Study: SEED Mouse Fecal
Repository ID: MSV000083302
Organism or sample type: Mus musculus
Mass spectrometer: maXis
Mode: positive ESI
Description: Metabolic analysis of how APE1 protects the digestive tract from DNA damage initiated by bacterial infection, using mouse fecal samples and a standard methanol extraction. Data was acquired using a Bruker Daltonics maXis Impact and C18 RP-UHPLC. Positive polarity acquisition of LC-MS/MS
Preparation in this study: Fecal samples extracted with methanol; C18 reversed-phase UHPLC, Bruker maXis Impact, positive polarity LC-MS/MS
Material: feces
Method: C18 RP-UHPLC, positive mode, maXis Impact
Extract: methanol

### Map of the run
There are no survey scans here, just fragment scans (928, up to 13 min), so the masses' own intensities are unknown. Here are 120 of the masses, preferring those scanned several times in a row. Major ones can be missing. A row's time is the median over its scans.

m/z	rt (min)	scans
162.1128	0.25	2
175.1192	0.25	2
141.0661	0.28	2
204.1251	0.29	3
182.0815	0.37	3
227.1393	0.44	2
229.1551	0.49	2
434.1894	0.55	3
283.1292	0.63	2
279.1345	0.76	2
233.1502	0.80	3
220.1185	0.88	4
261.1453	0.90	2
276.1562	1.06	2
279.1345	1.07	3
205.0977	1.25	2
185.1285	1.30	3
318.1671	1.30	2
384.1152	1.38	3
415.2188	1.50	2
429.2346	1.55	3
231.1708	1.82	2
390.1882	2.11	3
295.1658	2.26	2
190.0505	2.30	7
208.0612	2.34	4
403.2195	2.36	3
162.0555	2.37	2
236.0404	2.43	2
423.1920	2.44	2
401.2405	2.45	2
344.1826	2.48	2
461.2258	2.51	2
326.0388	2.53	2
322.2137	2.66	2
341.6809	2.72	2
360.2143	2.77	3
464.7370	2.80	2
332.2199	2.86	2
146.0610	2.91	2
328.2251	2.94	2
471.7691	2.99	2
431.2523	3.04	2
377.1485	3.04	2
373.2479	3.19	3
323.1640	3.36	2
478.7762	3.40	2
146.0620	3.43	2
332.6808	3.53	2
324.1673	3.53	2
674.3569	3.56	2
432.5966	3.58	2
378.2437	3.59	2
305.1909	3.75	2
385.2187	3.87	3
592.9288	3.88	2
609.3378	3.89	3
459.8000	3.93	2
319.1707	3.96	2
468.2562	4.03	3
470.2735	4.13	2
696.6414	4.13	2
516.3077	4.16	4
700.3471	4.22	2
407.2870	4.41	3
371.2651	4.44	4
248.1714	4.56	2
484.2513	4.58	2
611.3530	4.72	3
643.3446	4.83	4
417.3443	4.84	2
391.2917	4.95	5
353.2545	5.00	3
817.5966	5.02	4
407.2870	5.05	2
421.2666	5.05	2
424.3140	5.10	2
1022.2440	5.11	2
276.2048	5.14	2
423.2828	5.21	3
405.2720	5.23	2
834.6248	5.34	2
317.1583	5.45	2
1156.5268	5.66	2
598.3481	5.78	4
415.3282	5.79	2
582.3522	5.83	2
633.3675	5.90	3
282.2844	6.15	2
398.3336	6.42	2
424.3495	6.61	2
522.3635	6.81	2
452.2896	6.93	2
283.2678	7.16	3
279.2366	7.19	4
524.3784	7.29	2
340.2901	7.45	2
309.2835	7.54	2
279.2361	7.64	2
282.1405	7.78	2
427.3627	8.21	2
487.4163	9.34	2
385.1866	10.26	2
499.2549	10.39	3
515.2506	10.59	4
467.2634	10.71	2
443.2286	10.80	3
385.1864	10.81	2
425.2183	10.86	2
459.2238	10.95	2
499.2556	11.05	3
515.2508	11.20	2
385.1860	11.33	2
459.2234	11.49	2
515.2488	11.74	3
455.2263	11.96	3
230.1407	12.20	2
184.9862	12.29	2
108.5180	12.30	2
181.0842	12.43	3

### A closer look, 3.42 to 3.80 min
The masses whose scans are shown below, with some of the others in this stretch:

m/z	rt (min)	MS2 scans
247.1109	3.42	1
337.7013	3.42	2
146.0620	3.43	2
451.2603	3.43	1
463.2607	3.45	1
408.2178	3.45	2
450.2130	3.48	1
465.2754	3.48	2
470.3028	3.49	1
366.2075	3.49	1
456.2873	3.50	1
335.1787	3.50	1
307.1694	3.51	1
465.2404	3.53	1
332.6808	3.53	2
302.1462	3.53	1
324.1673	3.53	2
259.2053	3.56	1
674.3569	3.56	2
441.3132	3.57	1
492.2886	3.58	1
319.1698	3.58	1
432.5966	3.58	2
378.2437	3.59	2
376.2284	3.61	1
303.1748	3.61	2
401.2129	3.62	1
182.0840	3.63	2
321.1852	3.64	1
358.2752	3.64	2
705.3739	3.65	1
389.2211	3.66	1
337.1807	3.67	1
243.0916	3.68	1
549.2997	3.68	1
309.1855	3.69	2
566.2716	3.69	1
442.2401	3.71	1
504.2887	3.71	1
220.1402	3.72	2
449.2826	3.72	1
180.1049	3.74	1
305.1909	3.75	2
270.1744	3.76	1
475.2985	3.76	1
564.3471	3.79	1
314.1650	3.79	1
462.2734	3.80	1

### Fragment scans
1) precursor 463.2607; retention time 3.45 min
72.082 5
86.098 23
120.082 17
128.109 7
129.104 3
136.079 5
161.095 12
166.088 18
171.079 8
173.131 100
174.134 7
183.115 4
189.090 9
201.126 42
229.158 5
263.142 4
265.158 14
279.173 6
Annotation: Best ion formula, uncertain: C23H35N4O6+. A better scan would help confirm this.
Peak formulas, by exact mass:
189.090 = C7H13N2O4+
183.115 = C9H15N2O2+
173.131 = C8H17N2O2+
171.079 = C7H11N2O3+
166.088 = C9H12NO2+
128.109 = C7H14NO+
120.082 = C8H10N+
86.098 = C5H12N+
72.082 = C4H10N+

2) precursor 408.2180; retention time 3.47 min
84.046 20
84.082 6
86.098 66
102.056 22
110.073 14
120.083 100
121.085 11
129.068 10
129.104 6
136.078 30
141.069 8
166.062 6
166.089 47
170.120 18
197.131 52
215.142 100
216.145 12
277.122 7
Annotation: Tentatively Glu-Leu-Phe, CC(C)CC(NC(=O)C(N)CCC(=O)O)C(=O)NC(Cc1ccccc1)C(=O)O or a related isomer (C20H29N3O6, [M+H]+). Likely class: Polypeptides.
Peak formulas, by exact mass:
170.120 = C9H16NO2+
166.062 = C7H8N3O2+
141.069 = C11H9+
136.078 = C8H10NO+
129.104 = C6H13N2O+
129.068 = C5H9N2O2+
120.083 = C8H10N+
110.073 = C5H8N3+
102.056 = C4H8NO2+
86.098 = C5H12N+
84.082 = C5H10N+
84.046 = C4H6NO+

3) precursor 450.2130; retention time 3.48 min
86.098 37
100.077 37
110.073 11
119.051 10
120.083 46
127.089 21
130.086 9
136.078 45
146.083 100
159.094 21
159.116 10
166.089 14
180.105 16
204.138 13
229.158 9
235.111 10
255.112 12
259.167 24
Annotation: Small ions: 86.098 C5H12N+.

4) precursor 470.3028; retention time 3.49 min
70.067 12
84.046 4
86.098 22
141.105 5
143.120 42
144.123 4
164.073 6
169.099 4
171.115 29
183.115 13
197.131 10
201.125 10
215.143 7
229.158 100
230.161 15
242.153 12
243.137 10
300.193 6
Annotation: Likely formula C22H39N5O6 ([M+H]+, ion C22H40N5O6+).
Peak formulas, by exact mass:
300.193 = C14H26N3O4+
201.125 = C9H17N2O3+
183.115 = C9H15N2O2+
171.115 = C8H15N2O2+
169.099 = C8H13N2O2+
164.073 = C9H10NO2+
143.120 = C7H15N2O+
141.105 = C7H13N2O+
86.098 = C5H12N+
84.046 = C4H6NO+
70.067 = C4H8N+

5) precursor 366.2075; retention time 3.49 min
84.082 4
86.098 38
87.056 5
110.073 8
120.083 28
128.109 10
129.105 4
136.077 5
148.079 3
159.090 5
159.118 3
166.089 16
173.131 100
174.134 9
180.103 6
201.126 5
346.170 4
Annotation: Tentatively Ser-Leu-Phe, CC(C)CC(NC(=O)C(N)CO)C(=O)NC(Cc1ccccc1)C(=O)O or a related isomer (C18H27N3O5, [M+H]+). Likely class: Polypeptides.
Chance of each structure for C18H27N3O5 [M+H]+:
Ser-Leu-Phe, CC(C)CC(NC(=O)C(N)CO)C(=O)NC(Cc1ccccc1)C(=O)O (26%)
Ser-Ile-Phe, CCC(C)C(NC(=O)C(N)CO)C(=O)NC(Cc1ccccc1)C(=O)O (7%)
not listed (67%)
Peak formulas, by exact mass:
180.103 = C10H14NO2+
173.131 = C13H17+
166.089 = C9H12NO2+
136.077 = C8H10NO+
128.109 = C7H14NO+
120.083 = C8H10N+
110.073 = C5H8N3+
87.056 = C3H7N2O+
86.098 = C5H12N+

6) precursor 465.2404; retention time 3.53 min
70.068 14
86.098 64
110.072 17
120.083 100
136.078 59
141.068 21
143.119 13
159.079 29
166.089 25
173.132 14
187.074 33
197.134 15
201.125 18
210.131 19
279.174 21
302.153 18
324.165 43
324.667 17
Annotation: Likely formula C22H32N4O7 ([M+H]+, ion C22H33N4O7+). A better scan would help confirm this.
Peak formulas, by exact mass:
210.131 = C15H16N+
201.125 = C9H17N2O3+
197.134 = C15H17+
173.132 = C13H17+
166.089 = C9H12NO2+
143.119 = C7H15N2O+
141.068 = C6H9N2O2+
120.083 = C8H10N+
110.072 = C5H8N3+
86.098 = C5H12N+

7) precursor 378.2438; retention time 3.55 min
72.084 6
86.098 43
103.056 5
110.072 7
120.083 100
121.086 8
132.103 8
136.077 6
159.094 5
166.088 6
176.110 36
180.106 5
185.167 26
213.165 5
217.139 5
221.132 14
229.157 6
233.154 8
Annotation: Tentatively Leu-Val-Phe, CC(C)CC(N)C(=O)NC(C(=O)NC(Cc1ccccc1)C(=O)O)C(C)C or a related isomer (C20H31N3O4, [M+H]+). A better scan would help confirm this.
Chance of each structure for C20H31N3O4 [M+H]+:
Leu-Val-Phe, CC(C)CC(N)C(=O)NC(C(=O)NC(Cc1ccccc1)C(=O)O)C(C)C (18%)
Val-Leu-Phe, CC(C)CC(NC(=O)C(N)C(C)C)C(=O)NC(Cc1ccccc1)C(=O)O (4%)
Ile-Val-Phe, CCC(C)C(N)C(=O)NC(C(=O)NC(Cc1ccccc1)C(=O)O)C(C)C (3%)
not listed (75%)
Peak formulas, by exact mass:
233.154 = C15H21O2+
221.132 = C17H17+
213.165 = C16H21+
185.167 = C10H21N2O+
166.088 = C9H12NO2+
159.094 = C10H11N2+
136.077 = C8H10NO+
132.103 = C6H14NO2+
120.083 = C8H10N+
110.072 = C5H8N3+
103.056 = C8H7+
86.098 = C5H12N+

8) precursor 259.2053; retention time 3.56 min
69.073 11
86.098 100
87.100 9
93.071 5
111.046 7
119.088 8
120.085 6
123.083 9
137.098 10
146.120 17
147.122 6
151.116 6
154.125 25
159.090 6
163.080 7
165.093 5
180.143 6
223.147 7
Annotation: Likely formula C13H26N2O3 ([M+H]+, ion C13H27N2O3+). A better scan would help confirm this.
Peak formulas, by exact mass:
154.125 = C9H16NO+
146.120 = C7H16NO2+
137.098 = C9H13O+
123.083 = C8H11O+
119.088 = C9H11+
111.046 = C6H7O2+
93.071 = C7H9+
86.098 = C5H12N+

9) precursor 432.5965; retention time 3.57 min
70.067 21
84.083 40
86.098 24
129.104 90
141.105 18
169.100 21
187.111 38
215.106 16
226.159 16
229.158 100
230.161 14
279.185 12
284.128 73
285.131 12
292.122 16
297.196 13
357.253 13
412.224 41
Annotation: Small ions: 141.105 C7H13N2O+, 86.098 C5H12N+, 84.083 C5H10N+, 70.067 C4H8N+.

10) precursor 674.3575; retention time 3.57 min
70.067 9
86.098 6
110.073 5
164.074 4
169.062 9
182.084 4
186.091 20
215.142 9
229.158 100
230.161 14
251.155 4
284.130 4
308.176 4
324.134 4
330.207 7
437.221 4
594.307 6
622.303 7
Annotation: Small ions: 86.098 C5H12N+, 70.067 C4H8N+.

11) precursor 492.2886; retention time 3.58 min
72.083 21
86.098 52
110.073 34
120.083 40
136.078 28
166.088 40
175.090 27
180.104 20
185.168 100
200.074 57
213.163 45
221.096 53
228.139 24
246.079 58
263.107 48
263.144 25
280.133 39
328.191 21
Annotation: Small ions: 86.098 C5H12N+, 72.083 C4H10N+.

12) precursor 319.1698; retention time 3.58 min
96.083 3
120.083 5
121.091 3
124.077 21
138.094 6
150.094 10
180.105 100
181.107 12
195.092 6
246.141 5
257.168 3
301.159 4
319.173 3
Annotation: Best ion formula, uncertain: C17H23N2O4+.
Peak formulas, by exact mass:
301.159 = C17H21N2O3+ (loss of H2O)
180.105 = C10H14NO2+
150.094 = C9H12NO+
138.094 = C8H12NO+
124.077 = C7H10NO+
120.083 = C8H10N+

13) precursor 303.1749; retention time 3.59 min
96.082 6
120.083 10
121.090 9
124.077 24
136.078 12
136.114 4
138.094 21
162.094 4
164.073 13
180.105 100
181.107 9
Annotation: Best ion formula, uncertain: C17H23N2O3+.
Peak formulas, by exact mass:
180.105 = C10H14NO2+
164.073 = C9H10NO2+
162.094 = C10H12NO+
138.094 = C8H12NO+
136.114 = C9H14N+
136.078 = C8H10NO+
124.077 = C7H10NO+
120.083 = C8H10N+
96.082 = C6H10N+

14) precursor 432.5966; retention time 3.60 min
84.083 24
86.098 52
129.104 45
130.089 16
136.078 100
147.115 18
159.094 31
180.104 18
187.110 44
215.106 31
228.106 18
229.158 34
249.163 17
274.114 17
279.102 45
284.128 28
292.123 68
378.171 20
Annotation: Small ions: 130.089 C6H12NO2+, 86.098 C5H12N+, 84.083 C5H10N+.

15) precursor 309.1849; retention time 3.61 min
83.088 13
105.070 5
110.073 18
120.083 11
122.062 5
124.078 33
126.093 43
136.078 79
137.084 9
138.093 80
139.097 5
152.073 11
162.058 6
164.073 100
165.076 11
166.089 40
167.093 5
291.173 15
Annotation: Best ion formula, uncertain: C16H25N2O4+. The call may need more than this one scan.
Peak formulas, by exact mass:
291.173 = C16H23N2O3+ (loss of H2O)
152.073 = C8H10NO2+
138.093 = C8H12NO+
136.078 = C8H10NO+
126.093 = C7H12NO+
124.078 = C7H10NO+
122.062 = C7H8NO+
105.070 = C8H9+
83.088 = C6H11+

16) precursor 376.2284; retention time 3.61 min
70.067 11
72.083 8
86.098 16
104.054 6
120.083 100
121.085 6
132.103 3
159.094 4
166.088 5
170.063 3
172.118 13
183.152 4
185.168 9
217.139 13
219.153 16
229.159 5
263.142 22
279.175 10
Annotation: Likely formula C20H29N3O4 ([M+H]+, ion C20H30N3O4+).
Peak formulas, by exact mass:
229.159 = C16H21O+
219.153 = C13H19N2O+
185.168 = C10H21N2O+
183.152 = C10H19N2O+
166.088 = C9H12NO2+
120.083 = C8H10N+
86.098 = C5H12N+
72.083 = C4H10N+
70.067 = C4H8N+

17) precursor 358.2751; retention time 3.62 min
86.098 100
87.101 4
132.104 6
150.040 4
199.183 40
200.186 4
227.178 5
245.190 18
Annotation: Likely formula C18H35N3O4 ([M+H]+, ion C18H36N3O4+).
Chance of each structure for C18H35N3O4 [M+H]+:
Leu-leu-leu, CC(C)CC(N)C(=O)NC(CC(C)C)C(=O)NC(CC(C)C)C(=O)O (15%)
Ile-Ile-Ile, CCC(C)C(N)C(=O)NC(C(=O)NC(C(=O)O)C(C)CC)C(C)CC (4%)
not listed (81%)
Peak formulas, by exact mass:
199.183 = C11H23N2O+
132.104 = C6H14NO2+
86.098 = C5H12N+

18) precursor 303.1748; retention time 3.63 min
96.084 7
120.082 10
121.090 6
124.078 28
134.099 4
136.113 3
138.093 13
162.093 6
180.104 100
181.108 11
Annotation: Best ion formula, uncertain: C17H23N2O3+.
Peak formulas, by exact mass:
180.104 = C10H14NO2+
162.093 = C10H12NO+
138.093 = C8H12NO+
124.078 = C7H10NO+
120.082 = C8H10N+

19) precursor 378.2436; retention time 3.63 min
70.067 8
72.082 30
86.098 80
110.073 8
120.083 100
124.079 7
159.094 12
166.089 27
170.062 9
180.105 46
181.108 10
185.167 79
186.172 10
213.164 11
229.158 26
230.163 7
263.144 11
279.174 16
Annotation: Likely formula C20H31N3O4 ([M+H]+, ion C20H32N3O4+). Likely class: Polypeptides.
Chance of each structure for C20H31N3O4 [M+H]+:
Val-Leu-Phe, CC(C)CC(NC(=O)C(N)C(C)C)C(=O)NC(Cc1ccccc1)C(=O)O (19%)
Val-Ile-Phe, CCC(C)C(NC(=O)C(N)C(C)C)C(=O)NC(Cc1ccccc1)C(=O)O (8%)
not listed (73%)
Peak formulas, by exact mass:
279.174 = C15H23N2O3+ (loss of C5H9NO)
263.144 = C19H19O+
213.164 = C16H21+
185.167 = C10H21N2O+
170.062 = C11H8NO+
166.089 = C9H12NO2+
159.094 = C10H11N2+
120.083 = C8H10N+
86.098 = C5H12N+
72.082 = C4H10N+
70.067 = C4H8N+

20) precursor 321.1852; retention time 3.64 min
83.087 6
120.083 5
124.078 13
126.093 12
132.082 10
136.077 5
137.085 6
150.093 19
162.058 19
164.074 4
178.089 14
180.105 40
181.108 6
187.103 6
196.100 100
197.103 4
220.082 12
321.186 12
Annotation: Best ion formula, uncertain: C17H25N2O4+. A better scan would help confirm this.
Peak formulas, by exact mass:
321.186 = precursor
196.100 = C10H14NO3+
180.105 = C10H14NO2+
178.089 = C10H12NO2+
150.093 = C9H12NO+
136.077 = C8H10NO+
132.082 = C9H10N+
126.093 = C7H12NO+
124.078 = C7H10NO+
120.083 = C8H10N+
83.087 = C6H11+

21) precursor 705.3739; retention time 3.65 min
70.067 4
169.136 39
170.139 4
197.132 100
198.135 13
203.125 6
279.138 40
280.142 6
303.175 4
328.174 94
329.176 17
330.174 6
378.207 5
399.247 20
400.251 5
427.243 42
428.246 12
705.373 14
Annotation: Likely formula C34H52N6O8S ([M+H]+, ion C34H53N6O8S+). Likely class: Polypeptides.
Chance of each structure for C34H52N6O8S [M+H]+:
CSCCC(NC(=O)C(NC(=O)C1CCCN1)C(C)C)C(=O)NC(C(=O)N1CCCC1C(=O)NC(Cc1ccc(O)cc1)C(=O)O)C(C)C (in silico) (11%)
not listed (89%)
Peak formulas, by exact mass:
705.373 = precursor
169.136 = C9H17N2O+
70.067 = C4H8N+

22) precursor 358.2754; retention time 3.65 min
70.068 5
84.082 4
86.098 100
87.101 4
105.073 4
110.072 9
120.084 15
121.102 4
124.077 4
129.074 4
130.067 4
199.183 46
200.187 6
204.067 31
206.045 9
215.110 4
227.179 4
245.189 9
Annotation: Tentatively Leu-leu-leu, CC(C)CC(N)C(=O)NC(CC(C)C)C(=O)NC(CC(C)C)C(=O)O or a related isomer (C18H35N3O4, [M+H]+).
Chance of each structure for C18H35N3O4 [M+H]+:
Leu-leu-leu, CC(C)CC(N)C(=O)NC(CC(C)C)C(=O)NC(CC(C)C)C(=O)O (20%)
Ile-Ile-Ile, CCC(C)C(N)C(=O)NC(C(=O)NC(C(=O)O)C(C)CC)C(C)CC (5%)
not listed (75%)
Peak formulas, by exact mass:
199.183 = C11H23N2O+
124.077 = C7H10NO+
121.102 = C9H13+
110.072 = C5H8N3+
86.098 = C5H12N+
84.082 = C5H10N+

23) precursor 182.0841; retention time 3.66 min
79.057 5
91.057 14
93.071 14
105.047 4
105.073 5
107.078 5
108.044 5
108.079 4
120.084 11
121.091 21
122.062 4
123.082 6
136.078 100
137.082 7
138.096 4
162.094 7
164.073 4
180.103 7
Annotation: Likely formula C9H11NO3 ([M+H]+, ion C9H12NO3+). A better scan would help confirm this.
Peak formulas, by exact mass:
136.078 = C8H10NO+ (loss of CH2O2)
123.082 = C8H11O+ (loss of CHNO2)
122.062 = C7H8NO+ (loss of C2H4O2)
108.044 = C6H6NO+ (loss of C3H6O2)
93.071 = C7H9+ (loss of C2H3NO3)
79.057 = C6H7+

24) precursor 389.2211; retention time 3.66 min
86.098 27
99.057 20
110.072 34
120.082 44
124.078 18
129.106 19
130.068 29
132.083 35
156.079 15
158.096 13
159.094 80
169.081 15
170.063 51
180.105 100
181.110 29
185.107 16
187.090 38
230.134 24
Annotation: Tentatively CC(C)CC(NC(=O)C(C)NC(=O)C(N)Cc1c[nH]c2ccccc12)C(=O)O or a related isomer (C20H28N4O4, [M+H]+). A better scan would help confirm this.
Chance of each structure for C20H28N4O4 [M+H]+:
CC(C)CC(NC(=O)C(C)NC(=O)C(N)Cc1c[nH]c2ccccc12)C(=O)O (12%)
CCC(C)C(NC(=O)C(C)NC(=O)C(N)Cc1c[nH]c2ccccc12)C(=O)O (6%)
not listed (82%)
Peak formulas, by exact mass:
185.107 = C12H13N2+
180.105 = C10H14NO2+
170.063 = C11H8NO+
159.094 = C10H11N2+
158.096 = C11H12N+
132.083 = C9H10N+
124.078 = C7H10NO+
120.082 = C8H10N+
110.072 = C5H8N3+
99.057 = C4H7N2O+
86.098 = C5H12N+

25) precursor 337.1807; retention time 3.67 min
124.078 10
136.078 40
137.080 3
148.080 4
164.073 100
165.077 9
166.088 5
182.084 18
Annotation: Best ion formula, uncertain: C17H25N2O5+.
Peak formulas, by exact mass:
182.084 = C9H12NO3+
166.088 = C9H12NO2+
164.073 = C9H10NO2+
136.078 = C8H10NO+
124.078 = C7H10NO+

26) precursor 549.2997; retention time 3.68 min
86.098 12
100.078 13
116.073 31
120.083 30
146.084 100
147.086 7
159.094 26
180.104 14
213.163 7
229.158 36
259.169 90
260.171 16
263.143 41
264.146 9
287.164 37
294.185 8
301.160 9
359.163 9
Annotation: Best ion formula, uncertain: C27H41N4O8+.
Peak formulas, by exact mass:
180.104 = C10H14NO2+
159.094 = C10H11N2+
146.084 = C6H12NO3+
120.083 = C8H10N+
116.073 = C5H10NO2+
100.078 = C5H10NO+
86.098 = C5H12N+

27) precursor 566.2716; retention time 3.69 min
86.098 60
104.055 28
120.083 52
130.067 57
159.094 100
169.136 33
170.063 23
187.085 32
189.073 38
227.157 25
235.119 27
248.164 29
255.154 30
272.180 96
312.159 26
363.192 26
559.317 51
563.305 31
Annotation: Neutral losses: C8H13NO5 to 363.192. Small ions: 169.136 C9H17N2O+, 86.098 C5H12N+.

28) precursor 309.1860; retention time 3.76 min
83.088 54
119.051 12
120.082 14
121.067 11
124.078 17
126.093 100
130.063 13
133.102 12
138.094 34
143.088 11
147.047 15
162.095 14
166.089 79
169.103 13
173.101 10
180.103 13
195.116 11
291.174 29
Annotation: Neutral losses: H2O to 291.174. Tentative formulas, best first: C13H29N2O4S+, score 0.68. If right, neutral C13H28N2O4S, [M+H]+. Assuming C13H29N2O4S+: fragment formulas: 291.174 C13H27N2O3S+, 180.103 C10H14NO2+, 173.101 C9H17OS+, 169.103 C13H13+, 162.095 C7H16NOS+, 147.047 C6H11O2S+, 143.088 C8H15S+, 133.102 C10H13+, 126.093 C7H12NO+, 124.078 C7H10NO+, 121.067 C8H9O+, 120.082 C8H10N+, 119.051 C8H7O+, 83.088 C6H11+.

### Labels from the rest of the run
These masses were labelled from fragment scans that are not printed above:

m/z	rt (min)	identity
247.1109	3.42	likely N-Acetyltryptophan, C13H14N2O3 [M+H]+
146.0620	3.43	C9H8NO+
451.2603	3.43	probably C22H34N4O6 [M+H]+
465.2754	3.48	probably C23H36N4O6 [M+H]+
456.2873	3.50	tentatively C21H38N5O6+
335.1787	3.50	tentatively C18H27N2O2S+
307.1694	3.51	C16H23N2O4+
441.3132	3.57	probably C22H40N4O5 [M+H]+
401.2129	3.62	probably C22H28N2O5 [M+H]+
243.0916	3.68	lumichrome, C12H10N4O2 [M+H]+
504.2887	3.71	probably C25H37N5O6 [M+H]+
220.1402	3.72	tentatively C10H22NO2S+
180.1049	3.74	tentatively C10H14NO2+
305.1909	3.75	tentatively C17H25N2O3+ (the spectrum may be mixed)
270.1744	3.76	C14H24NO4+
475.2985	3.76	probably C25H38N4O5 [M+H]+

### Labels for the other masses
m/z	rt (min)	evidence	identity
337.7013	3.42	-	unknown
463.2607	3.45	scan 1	tentatively C23H35N4O6+
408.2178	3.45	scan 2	tentatively Glu-Leu-Phe or an isomer, C20H29N3O6 [M+H]+
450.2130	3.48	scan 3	unknown
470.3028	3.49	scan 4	probably C22H39N5O6 [M+H]+
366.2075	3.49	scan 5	tentatively Ser-Leu-Phe or an isomer, C18H27N3O5 [M+H]+
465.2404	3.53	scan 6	probably C22H32N4O7 [M+H]+
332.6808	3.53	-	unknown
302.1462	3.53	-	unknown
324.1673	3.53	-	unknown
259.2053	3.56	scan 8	probably C13H26N2O3 [M+H]+
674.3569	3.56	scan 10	unknown
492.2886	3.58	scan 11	unknown
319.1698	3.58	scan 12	tentatively C17H23N2O4+
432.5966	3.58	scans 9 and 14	unknown
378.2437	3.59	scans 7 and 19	tentatively Leu-Val-Phe or an isomer, C20H31N3O4 [M+H]+
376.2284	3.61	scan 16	probably C20H29N3O4 [M+H]+
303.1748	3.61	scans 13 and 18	tentatively C17H23N2O3+
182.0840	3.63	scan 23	probably C9H11NO3 [M+H]+
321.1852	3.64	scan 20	tentatively C17H25N2O4+
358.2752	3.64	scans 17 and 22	tentatively Leu-leu-leu or an isomer, C18H35N3O4 [M+H]+
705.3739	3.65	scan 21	probably C34H52N6O8S [M+H]+
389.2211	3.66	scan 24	tentatively CC(C)CC(NC(=O)C(C)NC(=O)C(N)Cc1c[nH]c2ccccc12)C(=O)O or an isomer, C20H28N4O4 [M+H]+
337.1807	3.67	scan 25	tentatively C17H25N2O5+
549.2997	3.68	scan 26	tentatively C27H41N4O8+
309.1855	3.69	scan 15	tentatively C16H25N2O4+
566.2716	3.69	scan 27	unknown
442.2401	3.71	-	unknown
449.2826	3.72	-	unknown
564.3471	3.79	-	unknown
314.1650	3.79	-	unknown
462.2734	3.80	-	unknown